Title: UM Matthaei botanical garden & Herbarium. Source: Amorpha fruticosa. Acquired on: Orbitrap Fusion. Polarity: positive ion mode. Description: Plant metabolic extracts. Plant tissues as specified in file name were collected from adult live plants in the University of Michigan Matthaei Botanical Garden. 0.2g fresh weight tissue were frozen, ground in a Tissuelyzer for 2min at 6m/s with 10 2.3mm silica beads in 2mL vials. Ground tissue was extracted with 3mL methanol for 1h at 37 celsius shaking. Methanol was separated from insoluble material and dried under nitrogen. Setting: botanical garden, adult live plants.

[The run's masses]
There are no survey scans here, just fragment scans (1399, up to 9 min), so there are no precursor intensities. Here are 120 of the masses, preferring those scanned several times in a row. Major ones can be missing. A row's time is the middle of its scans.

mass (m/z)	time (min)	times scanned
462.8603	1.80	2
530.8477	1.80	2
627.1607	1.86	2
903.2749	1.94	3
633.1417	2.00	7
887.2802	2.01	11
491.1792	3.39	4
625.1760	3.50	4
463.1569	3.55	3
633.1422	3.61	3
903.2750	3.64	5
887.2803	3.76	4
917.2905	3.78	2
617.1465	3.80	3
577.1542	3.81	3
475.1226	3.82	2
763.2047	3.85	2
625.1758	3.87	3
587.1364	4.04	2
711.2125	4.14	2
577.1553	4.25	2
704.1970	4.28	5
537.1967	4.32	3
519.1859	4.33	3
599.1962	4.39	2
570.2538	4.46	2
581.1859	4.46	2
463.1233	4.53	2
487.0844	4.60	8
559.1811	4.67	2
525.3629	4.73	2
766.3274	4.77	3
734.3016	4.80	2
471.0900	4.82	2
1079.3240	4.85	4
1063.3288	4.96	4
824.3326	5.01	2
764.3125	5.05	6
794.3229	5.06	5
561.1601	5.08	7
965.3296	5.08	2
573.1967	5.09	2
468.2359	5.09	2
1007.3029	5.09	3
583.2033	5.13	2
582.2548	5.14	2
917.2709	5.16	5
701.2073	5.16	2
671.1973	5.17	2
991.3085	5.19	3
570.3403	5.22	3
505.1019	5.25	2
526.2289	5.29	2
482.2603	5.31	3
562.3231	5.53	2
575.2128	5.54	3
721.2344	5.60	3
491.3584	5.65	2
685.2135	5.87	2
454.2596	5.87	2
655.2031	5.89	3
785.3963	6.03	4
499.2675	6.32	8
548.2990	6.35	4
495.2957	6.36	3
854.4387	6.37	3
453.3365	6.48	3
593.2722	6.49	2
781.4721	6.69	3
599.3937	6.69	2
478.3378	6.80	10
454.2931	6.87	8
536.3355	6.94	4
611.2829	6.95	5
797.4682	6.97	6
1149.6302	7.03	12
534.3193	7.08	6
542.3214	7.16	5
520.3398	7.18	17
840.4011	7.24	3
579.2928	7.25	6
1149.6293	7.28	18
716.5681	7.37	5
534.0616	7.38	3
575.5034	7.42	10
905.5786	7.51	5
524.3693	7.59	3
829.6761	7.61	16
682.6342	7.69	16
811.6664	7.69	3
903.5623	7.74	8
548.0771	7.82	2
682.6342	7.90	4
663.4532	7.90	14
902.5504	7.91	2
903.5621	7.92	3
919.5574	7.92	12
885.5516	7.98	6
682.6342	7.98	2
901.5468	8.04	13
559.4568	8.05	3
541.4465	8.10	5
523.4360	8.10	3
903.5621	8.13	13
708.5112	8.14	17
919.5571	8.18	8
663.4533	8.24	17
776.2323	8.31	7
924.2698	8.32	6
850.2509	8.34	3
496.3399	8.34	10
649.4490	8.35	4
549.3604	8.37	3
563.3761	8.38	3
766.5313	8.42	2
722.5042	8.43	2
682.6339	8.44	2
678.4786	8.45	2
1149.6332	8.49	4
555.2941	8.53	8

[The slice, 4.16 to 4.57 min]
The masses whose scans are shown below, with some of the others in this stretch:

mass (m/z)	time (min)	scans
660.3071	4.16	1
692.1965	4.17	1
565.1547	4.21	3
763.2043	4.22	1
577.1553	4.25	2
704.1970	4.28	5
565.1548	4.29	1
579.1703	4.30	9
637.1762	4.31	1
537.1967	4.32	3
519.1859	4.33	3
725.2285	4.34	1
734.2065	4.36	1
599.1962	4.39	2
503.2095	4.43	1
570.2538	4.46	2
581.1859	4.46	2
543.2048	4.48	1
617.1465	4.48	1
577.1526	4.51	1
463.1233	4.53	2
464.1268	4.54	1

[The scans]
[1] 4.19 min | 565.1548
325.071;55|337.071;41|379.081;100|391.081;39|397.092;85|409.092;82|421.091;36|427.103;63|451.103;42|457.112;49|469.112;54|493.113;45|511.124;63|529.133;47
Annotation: Composition C26H29O14+; not identified further. Confidence 1.00.
Peak formulas, by exact mass: 325.071: C18H13O6+; 337.071: C19H13O6+; 397.092: C21H17O8+; 421.091: C23H17O8+; 427.103: C22H19O9+; 451.103: C24H19O9+; 457.112: C23H21O10+; 469.112: C24H21O10+; 493.113: C26H21O10+; 511.124: C26H23O11+ (3 H2O lost); 529.133: C26H25O12+ (2 H2O lost)

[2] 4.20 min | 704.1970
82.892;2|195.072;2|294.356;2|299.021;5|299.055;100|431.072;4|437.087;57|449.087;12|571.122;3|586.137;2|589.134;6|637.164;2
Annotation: Formula candidates: C28H38N3O16S+ 0.35. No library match.

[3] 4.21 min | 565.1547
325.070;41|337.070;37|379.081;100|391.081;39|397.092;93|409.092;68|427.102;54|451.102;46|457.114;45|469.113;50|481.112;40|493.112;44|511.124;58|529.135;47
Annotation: Composition C26H29O14+; not identified further. Confidence 1.00. Class: Flavonoids.
Peak formulas, by exact mass: 325.070: C18H13O6+; 397.092: C21H17O8+; 427.102: C22H19O9+; 451.102: C24H19O9+; 457.114: C23H21O10+; 469.113: C24H21O10+; 481.112: C25H21O10+; 493.112: C26H21O10+; 511.124: C26H23O11+ (3 H2O lost); 529.135: C26H25O12+ (2 H2O lost)

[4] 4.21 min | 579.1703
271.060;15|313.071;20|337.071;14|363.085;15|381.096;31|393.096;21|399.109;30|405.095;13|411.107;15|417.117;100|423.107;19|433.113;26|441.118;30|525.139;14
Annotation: Composition C27H31O14+; not identified further. Confidence 0.99.
Peak formulas, by exact mass: 271.060: C15H11O5+; 313.071: C17H13O6+; 337.071: C19H13O6+; 399.109: C21H19O8+; 411.107: C22H19O8+; 433.113: C21H21O10+; 441.118: C23H21O9+; 525.139: C27H25O11+ (3 H2O lost)

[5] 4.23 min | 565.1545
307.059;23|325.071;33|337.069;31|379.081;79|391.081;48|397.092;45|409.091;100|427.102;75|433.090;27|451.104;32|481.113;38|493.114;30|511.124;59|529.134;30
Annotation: Composition C26H29O14+; not identified further. Confidence 1.00.
Peak formulas, by exact mass: 325.071: C18H13O6+; 397.092: C21H17O8+; 427.102: C22H19O9+; 451.104: C24H19O9+; 481.113: C25H21O10+; 493.114: C26H21O10+; 511.124: C26H23O11+ (3 H2O lost); 529.134: C26H25O12+ (2 H2O lost)

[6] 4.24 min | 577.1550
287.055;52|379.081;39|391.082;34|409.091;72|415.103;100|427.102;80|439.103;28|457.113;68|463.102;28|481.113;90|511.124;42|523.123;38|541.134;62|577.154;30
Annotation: Likely Vicenin 2, O=c1cc(-c2ccc(O)cc2)oc2c(C3OC(CO)C(O)C(O)C3O)c(O)c(C3OC(CO)C(O)C(O)C3O)c(O)c12 or a close isomer (C27H30O15, [M+H-H2O]+). Confidence 0.70.
Possible structures for C27H30O15 [M+H-H2O]+ (probability): Vicenin 2, O=c1cc(-c2ccc(O)cc2)oc2c(C3OC(CO)C(O)C(O)C3O)c(O)c(C3OC(CO)C(O)C(O)C3O)c(O)c12 (9%); O=c1c(-c2ccc(O)cc2)coc2c(C3OC(CO)C(O)C(O)C3O)c(O)c(C3OC(CO)C(O)C(O)C3O)c(O)c12 (6%); not listed (85%)
Peak formulas, by exact mass: 287.055: C15H11O6+; 379.081: C21H15O7+; 409.091: C22H17O8+; 415.103: C21H19O9+; 427.102: C22H19O9+; 439.103: C23H19O9+; 457.113: C23H21O10+; 463.102: C25H19O9+; 481.113: C25H21O10+; 511.124: C26H23O11+; 523.123: C27H23O11+ (3 H2O lost); 541.134: C27H25O12+ (2 H2O lost); 577.154: C27H29O14+ (precursor)

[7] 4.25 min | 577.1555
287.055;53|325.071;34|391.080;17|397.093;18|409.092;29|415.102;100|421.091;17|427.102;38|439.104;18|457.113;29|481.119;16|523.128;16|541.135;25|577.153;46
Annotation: Likely Vicenin 2, O=c1cc(-c2ccc(O)cc2)oc2c(C3OC(CO)C(O)C(O)C3O)c(O)c(C3OC(CO)C(O)C(O)C3O)c(O)c12 or a close isomer (C27H30O15, [M+H-H2O]+). Confidence 0.71.
Possible structures for C27H30O15 [M+H-H2O]+ (probability): Vicenin 2, O=c1cc(-c2ccc(O)cc2)oc2c(C3OC(CO)C(O)C(O)C3O)c(O)c(C3OC(CO)C(O)C(O)C3O)c(O)c12 (9%); O=c1c(-c2ccc(O)cc2)coc2c(C3OC(CO)C(O)C(O)C3O)c(O)c(C3OC(CO)C(O)C(O)C3O)c(O)c12 (6%); not listed (85%)
Peak formulas, by exact mass: 287.055: C15H11O6+; 325.071: C18H13O6+; 397.093: C21H17O8+; 409.092: C22H17O8+; 415.102: C21H19O9+; 427.102: C22H19O9+; 439.104: C23H19O9+; 457.113: C23H21O10+; 541.135: C27H25O12+ (2 H2O lost); 577.153: C27H29O14+ (precursor)

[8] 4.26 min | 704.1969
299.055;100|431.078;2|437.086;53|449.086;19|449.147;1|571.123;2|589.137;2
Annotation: Formula candidates: C36H34NO14+ 0.55. Assuming C36H34NO14+: fragment formulas: 449.086 C24H17O9+, 437.086 C23H17O9+, 299.055 C16H11O6+. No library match.

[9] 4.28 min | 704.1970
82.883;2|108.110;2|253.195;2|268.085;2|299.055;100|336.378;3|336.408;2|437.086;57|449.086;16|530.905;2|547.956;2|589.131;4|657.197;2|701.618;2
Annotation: Formula candidates: C28H38N3O16S+ 0.42. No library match.

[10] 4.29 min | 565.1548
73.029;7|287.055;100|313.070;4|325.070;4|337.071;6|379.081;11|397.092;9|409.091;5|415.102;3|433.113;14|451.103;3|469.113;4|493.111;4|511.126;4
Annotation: Likely formula C26H28O14 ([M+H]+, ion C26H29O14+). Confidence 0.97. Class: Flavonoids.
Possible structures for C26H28O14 [M+H]+ (probability): Schaftoside, O=c1cc(-c2ccc(O)cc2)oc2c(C3OCC(O)C(O)C3O)c(O)c(C3OC(CO)C(O)C(O)C3O)c(O)c12 (8%); Isoschaftoside, O=c1cc(-c2ccc(O)cc2)oc2c(C3OC(CO)C(O)C(O)C3O)c(O)c(C3OCC(O)C(O)C3O)c(O)c12 (7%); not listed (85%)
Peak formulas, by exact mass: 73.029: C3H5O2+; 287.055: C15H11O6+; 337.071: C19H13O6+; 397.092: C21H17O8+; 433.113: C21H21O10+; 511.126: C26H23O11+ (3 H2O lost)

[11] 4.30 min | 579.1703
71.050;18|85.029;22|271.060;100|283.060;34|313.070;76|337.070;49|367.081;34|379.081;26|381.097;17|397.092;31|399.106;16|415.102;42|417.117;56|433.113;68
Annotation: Tentatively Rhoifolin, CC1OC(OC2C(Oc3cc(O)c4c(=O)cc(-c5ccc(O)cc5)oc4c3)OC(CO)C(O)C2O)C(O)C(O)C1O or a related isomer (C27H30O14, [M+H]+). Confidence 0.59.
Peak formulas, by exact mass: 71.050: C4H7O+; 85.029: C4H5O2+; 271.060: C15H11O5+; 283.060: C16H11O5+; 313.070: C17H13O6+; 337.070: C19H13O6+; 367.081: C20H15O7+; 381.097: C21H17O7+; 397.092: C21H17O8+; 415.102: C21H19O9+; 433.113: C21H21O10+

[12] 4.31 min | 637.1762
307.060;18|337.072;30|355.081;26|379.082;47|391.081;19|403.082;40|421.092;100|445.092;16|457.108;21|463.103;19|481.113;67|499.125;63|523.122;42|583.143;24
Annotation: Composition C29H33O16+; not identified further.

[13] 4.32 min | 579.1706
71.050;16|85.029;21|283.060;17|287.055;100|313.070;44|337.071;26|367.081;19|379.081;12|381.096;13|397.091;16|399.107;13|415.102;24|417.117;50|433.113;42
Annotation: Likely Kaempferitrin, CC1OC(Oc2cc(O)c3c(=O)c(OC4OC(C)C(O)C(O)C4O)c(-c4ccc(O)cc4)oc3c2)C(O)C(O)C1O or a close isomer (C27H30O14, [M+H]+). Confidence 0.73. Class: Flavonoids.
Peak formulas, by exact mass: 71.050: C4H7O+; 85.029: C4H5O2+; 283.060: C16H11O5+; 287.055: C15H11O6+; 313.070: C17H13O6+; 337.071: C19H13O6+; 367.081: C20H15O7+; 381.096: C21H17O7+; 397.091: C21H17O8+; 433.113: C21H21O10+

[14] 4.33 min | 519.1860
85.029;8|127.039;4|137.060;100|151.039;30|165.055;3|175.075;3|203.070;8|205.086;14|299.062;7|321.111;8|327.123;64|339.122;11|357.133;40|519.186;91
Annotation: Composition C26H31O11+; not identified further. Confidence 0.99.
Possible structures for C26H32O12 [M+H-H2O]+ (probability): 1-Hydroxypinoresinol 1-O-glucoside, COc1cc(C2OCC3(OC4OC(CO)C(O)C(O)C4O)C(c4ccc(O)c(OC)c4)OCC23)ccc1O (9%); 8-Hydroxypinoresinol 4'-glucoside, COc1cc(C2OCC3C(c4ccc(OC5OC(CO)C(O)C(O)C5O)c(OC)c4)OCC23O)ccc1O (8%); not listed (83%)
Peak formulas, by exact mass: 85.029: C4H5O2+; 127.039: C6H7O3+; 137.060: C8H9O2+; 151.039: C8H7O3+; 203.070: C12H11O3+; 205.086: C12H13O3+; 299.062: C9H15O11+; 327.123: C19H19O5+; 357.133: C20H21O6+; 519.186: C26H31O11+ (precursor)

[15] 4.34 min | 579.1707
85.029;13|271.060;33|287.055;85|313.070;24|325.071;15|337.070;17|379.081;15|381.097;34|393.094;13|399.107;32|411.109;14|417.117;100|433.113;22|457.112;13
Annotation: Composition C27H31O14+; not identified further. Confidence 1.00. Class: Flavonoids.
Peak formulas, by exact mass: 85.029: C4H5O2+; 271.060: C15H11O5+; 287.055: C15H11O6+; 313.070: C17H13O6+; 325.071: C18H13O6+; 337.070: C19H13O6+; 381.097: C21H17O7+; 399.107: C21H19O8+; 411.109: C22H19O8+; 433.113: C21H21O10+

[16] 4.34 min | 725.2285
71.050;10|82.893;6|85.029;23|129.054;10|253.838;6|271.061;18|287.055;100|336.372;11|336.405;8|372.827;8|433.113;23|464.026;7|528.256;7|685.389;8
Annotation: Likely formula C33H40O18 ([M+H]+, ion C33H41O18+). Confidence 1.00. Class: Flavonoids.
Possible structures for C33H40O18 [M+H]+ (probability): Kaempferol-3-Rhamnoside-4''-Rhamnoside-7-Rhamnoside, CC1OC(Oc2cc(O)c3c(=O)c(OC4OC(C)C(OC5OC(C)C(O)C(O)C5O)C(O)C4O)c(-c4ccc(O)cc4)oc3c2)C(O)C(O)C1O (13%); CC1OC(Oc2cc(O)c3c(=O)c(OC4OC(C)C(O)C(O)C4OC4OC(C)C(O)C(O)C4O)c(-c4ccc(O)cc4)oc3c2)C(O)C(O)C1O (4%); not listed (83%)
Peak formulas, by exact mass: 71.050: C4H7O+; 85.029: C4H5O2+; 129.054: C6H9O3+; 271.061: C15H11O5+; 287.055: C15H11O6+; 433.113: C21H21O10+

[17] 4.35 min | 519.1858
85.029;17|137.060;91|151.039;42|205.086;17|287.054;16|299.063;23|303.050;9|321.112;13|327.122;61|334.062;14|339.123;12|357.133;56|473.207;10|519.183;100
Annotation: Mass differences fit C6H10O5 to 357.133, C6H12O6 to 339.123. Low-mass fragments fit 85.029 C4H5O2+. No formula scored well. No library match.

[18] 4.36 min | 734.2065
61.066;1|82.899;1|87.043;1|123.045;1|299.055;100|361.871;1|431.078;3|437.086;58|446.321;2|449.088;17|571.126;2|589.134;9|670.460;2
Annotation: Formula candidates: C37H36NO15+ 0.36. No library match.

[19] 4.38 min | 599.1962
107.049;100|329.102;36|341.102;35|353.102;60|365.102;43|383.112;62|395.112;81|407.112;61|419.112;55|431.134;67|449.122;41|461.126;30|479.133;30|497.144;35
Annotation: Likely Phloretin + C-Hex, C-Hex, O=C(CCc1ccc(O)cc1)c1c(O)c(C2OC(CO)C(O)C(O)C2O)c(O)c(C2OC(CO)C(O)C(O)C2O)c1O (C27H34O15, [M+H]+). Confidence 0.75. Class: Linear 1,3-diarylpropanoids.
Possible structures for C27H34O15 [M+H]+ (probability): Phloretin + C-Hex, C-Hex, O=C(CCc1ccc(O)cc1)c1c(O)c(C2OC(CO)C(O)C(O)C2O)c(O)c(C2OC(CO)C(O)C(O)C2O)c1O (75%); O=C(CCc1cc(C2OC(CO)C(O)C(O)C2O)c(O)c(C2OC(CO)C(O)C(O)C2O)c1)c1c(O)cc(O)cc1O (4%); not listed (21%)
Peak formulas, by exact mass: 107.049: C7H7O+ hydroxybenzyl; 329.102: C18H17O6+; 341.102: C19H17O6+; 419.112: C24H19O7+; 431.134: C22H23O9+; 449.122: C25H21O8+; 479.133: C26H23O9+; 497.144: C26H25O10+

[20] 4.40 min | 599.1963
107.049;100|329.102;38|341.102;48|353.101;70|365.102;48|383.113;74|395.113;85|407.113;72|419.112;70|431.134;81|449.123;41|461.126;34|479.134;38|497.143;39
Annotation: Likely Phloretin + C-Hex, C-Hex, O=C(CCc1ccc(O)cc1)c1c(O)c(C2OC(CO)C(O)C(O)C2O)c(O)c(C2OC(CO)C(O)C(O)C2O)c1O (C27H34O15, [M+H]+).

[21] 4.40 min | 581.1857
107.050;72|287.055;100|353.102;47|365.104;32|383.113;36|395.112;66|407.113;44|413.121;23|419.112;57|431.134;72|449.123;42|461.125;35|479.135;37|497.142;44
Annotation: Comes out with scan 19, and together they fit one molecule, C27H34O15, as [M+H]+ there and [M+H-H2O]+ here. That would make the ion C27H33O14+.
Possible structures for C27H34O15 [M+H-H2O]+ (probability): Phloretin + C-Hex, C-Hex, O=C(CCc1ccc(O)cc1)c1c(O)c(C2OC(CO)C(O)C(O)C2O)c(O)c(C2OC(CO)C(O)C(O)C2O)c1O (10%); not listed (90%)
Peak formulas, by exact mass: 107.050: C7H7O+; 287.055: C15H11O6+; 353.102: C20H17O6+; 383.113: C21H19O7+; 419.112: C24H19O7+; 431.134: C22H23O9+; 449.123: C25H21O8+; 461.125: C26H21O8+; 479.135: C26H23O9+

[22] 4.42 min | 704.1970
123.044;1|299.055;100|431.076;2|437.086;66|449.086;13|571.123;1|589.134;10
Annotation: Formula candidates: C36H34NO14+ 0.55. Assuming C36H34NO14+: assigned product ions: 589.134 C31H25O12+, 449.086 C24H17O9+, 437.086 C23H17O9+, 299.055 C16H11O6+. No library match.

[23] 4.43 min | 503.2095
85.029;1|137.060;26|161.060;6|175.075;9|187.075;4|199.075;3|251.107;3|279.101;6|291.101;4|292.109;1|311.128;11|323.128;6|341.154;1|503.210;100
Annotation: Likely formula C21H36O12 ([M+Na]+, ion C21H36NaO12+). This scan alone may not settle the call. Confidence 0.84.
Peak formulas, by exact mass: 85.029: C4H5O2+; 137.060: C8H9O2+; 161.060: C10H9O2+; 175.075: C11H11O2+; 187.075: C12H11O2+; 199.075: C13H11O2+; 251.107: C17H15O2+; 503.210: C21H36NaO12+ (precursor)

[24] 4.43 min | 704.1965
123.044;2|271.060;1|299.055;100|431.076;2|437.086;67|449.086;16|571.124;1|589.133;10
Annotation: Formula candidates: C36H34NO14+ 0.54; C28H38N3O16S+ 0.08. Assuming C36H34NO14+: fragments: 589.133 C31H25O12+, 449.086 C24H17O9+, 437.086 C23H17O9+, 299.055 C16H11O6+. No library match.

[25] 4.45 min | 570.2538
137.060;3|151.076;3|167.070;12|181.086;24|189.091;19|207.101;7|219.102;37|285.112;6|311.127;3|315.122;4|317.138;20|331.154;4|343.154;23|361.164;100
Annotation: Tentatively COc1cc(C2Oc3c(OC)cc(CCCO)cc3C2COC2OC(CO)C(O)C(O)C2O)cc(OC)c1O or a related isomer (C27H36O12, [M+NH4]+). Confidence 0.52. Class: 2-arylbenzofuran flavonoids.
Peak formulas, by exact mass: 167.070: C9H11O3+; 181.086: C10H13O3+; 189.091: C12H13O2+; 207.101: C12H15O3+; 219.102: C13H15O3+; 317.138: C18H21O5+; 343.154: C20H23O5+; 361.164: C20H25O6+

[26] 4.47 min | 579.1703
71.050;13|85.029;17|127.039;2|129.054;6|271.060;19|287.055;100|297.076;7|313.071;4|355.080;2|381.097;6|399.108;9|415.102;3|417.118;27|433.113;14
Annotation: C27H30O14, [M+H]+: Kaempferitrin or an isomer (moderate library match). CC1OC(Oc2cc(O)c3c(=O)c(OC4OC(C)C(O)C(O)C4O)c(-c4ccc(O)cc4)oc3c2)C(O)C(O)C1O. Belongs to Phenylpropanoids and polyketides > Flavonoids.
Peak formulas, by exact mass: 71.050: C4H7O+; 85.029: C4H5O2+; 129.054: C6H9O3+; 287.055: C15H11O6+; 433.113: C21H21O10+

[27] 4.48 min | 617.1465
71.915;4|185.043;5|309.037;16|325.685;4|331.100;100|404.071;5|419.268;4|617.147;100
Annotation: Likely kaempferol-3-O-rutinoside, CC1OC(OCC2OC(Oc3c(-c4ccc(O)cc4)oc4cc(O)cc(O)c4c3=O)C(O)C(O)C2O)C(O)C(O)C1O or a close isomer (C27H30O15, [M+Na]+). Confidence 0.80. Class: Flavonoids.
Peak formulas, by exact mass: 185.043: C6H10NaO5+; 309.037: C15H10NaO6+; 331.100: C12H20NaO9+; 617.147: C27H30NaO15+ (precursor)

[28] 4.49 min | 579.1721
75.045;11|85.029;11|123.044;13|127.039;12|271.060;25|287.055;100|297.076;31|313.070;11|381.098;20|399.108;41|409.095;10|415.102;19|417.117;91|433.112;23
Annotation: Likely Kaempferitrin, CC1OC(Oc2cc(O)c3c(=O)c(OC4OC(C)C(O)C(O)C4O)c(-c4ccc(O)cc4)oc3c2)C(O)C(O)C1O or a close isomer (C27H30O14, [M+H]+). Confidence 0.73. Class: Flavonoids.
Peak formulas, by exact mass: 75.045: C3H7O2+; 85.029: C4H5O2+; 123.044: C7H7O2+; 127.039: C6H7O3+; 271.060: C15H11O5+; 287.055: C15H11O6+; 297.076: C17H13O5+; 313.070: C17H13O6+; 381.098: C21H17O7+; 399.108: C21H19O8+; 415.102: C21H19O9+; 433.112: C21H21O10+

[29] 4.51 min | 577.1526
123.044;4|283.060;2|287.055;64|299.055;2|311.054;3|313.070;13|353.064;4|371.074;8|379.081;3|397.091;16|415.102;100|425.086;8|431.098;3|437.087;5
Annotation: Ion formula probably C27H29O14+. This scan alone may not settle the call. Confidence 0.90.
Peak formulas, by exact mass: 287.055: C15H11O6+; 397.091: C21H17O8+; 415.102: C21H19O9+

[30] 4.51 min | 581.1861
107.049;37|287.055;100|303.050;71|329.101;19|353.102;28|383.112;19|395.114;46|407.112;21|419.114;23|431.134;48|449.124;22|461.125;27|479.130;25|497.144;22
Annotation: Appears at about the same time as scan 19, and the two masses fit one molecule, C27H34O15, as [M+H]+ there and [M+H-H2O]+ here. That would make the ion C27H33O14+.
Possible structures for C27H34O15 [M+H-H2O]+ (probability): Phloretin + C-Hex, C-Hex, O=C(CCc1ccc(O)cc1)c1c(O)c(C2OC(CO)C(O)C(O)C2O)c(O)c(C2OC(CO)C(O)C(O)C2O)c1O (10%); not listed (90%)
Peak formulas, by exact mass: 107.049: C7H7O+; 287.055: C15H11O6+; 303.050: C15H11O7+; 353.102: C20H17O6+; 383.112: C21H19O7+; 419.114: C24H19O7+; 431.134: C22H23O9+; 449.124: C25H21O8+; 461.125: C26H21O8+; 497.144: C26H25O10+

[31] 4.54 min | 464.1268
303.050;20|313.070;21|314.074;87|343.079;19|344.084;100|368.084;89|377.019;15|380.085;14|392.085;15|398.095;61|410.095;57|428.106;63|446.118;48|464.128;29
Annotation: Ion formula probably C22H23O11+. What was isolated is the M+1 isotope of that ion.

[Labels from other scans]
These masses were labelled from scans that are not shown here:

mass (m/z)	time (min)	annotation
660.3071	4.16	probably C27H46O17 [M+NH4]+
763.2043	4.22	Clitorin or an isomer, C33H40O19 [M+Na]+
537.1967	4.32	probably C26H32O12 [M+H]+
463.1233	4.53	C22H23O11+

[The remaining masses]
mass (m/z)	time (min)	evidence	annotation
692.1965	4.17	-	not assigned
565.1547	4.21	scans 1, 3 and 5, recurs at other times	C26H29O14+ (perhaps background, or a peak's tail)
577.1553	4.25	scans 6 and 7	likely Vicenin 2 or an isomer, C27H30O15 [M+H-H2O]+
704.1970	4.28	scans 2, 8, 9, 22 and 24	not assigned
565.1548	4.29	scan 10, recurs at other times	probably C26H28O14 [M+H]+ (perhaps background, or a peak's tail)
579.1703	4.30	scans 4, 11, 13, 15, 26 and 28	likely Kaempferitrin or an isomer, C27H30O14 [M+H]+
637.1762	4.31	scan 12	probably C29H33O16+
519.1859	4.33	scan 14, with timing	probably [M+H-H2O]+ of the molecule that gives 537.1967 (C26H32O12)
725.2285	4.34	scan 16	probably C33H40O18 [M+H]+
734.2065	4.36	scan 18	not assigned
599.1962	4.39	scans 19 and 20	likely Phloretin + C-Hex, C-Hex, C27H34O15 [M+H]+
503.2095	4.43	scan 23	probably C21H36O12 [M+Na]+
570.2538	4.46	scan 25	tentatively COc1cc(C2Oc3c(OC)cc(CCCO)cc3C2COC2OC(CO)C(O)C(O)C2O)cc(OC)c1O or an isomer, C27H36O12 [M+NH4]+
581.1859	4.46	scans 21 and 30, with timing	probably [M+H-H2O]+ of the molecule that gives 599.1962 (likely Phloretin + C-Hex, C-Hex)
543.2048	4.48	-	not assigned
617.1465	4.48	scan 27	likely kaempferol-3-O-rutinoside or an isomer, C27H30O15 [M+Na]+
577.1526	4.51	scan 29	tentatively C27H29O14+
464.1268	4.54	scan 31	perhaps an isotope peak of C22H23O11+

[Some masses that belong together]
- At 4.32 min, 2 masses probably come from one molecule, C26H32O12: 537.1967 [M+H]+ and 519.1859 [M+H-H2O]+.
- At 4.39 min, 2 masses probably come from one molecule, likely Phloretin + C-Hex, C-Hex (C27H34O15): 599.1962 [M+H]+ and 581.1859 [M+H-H2O]+.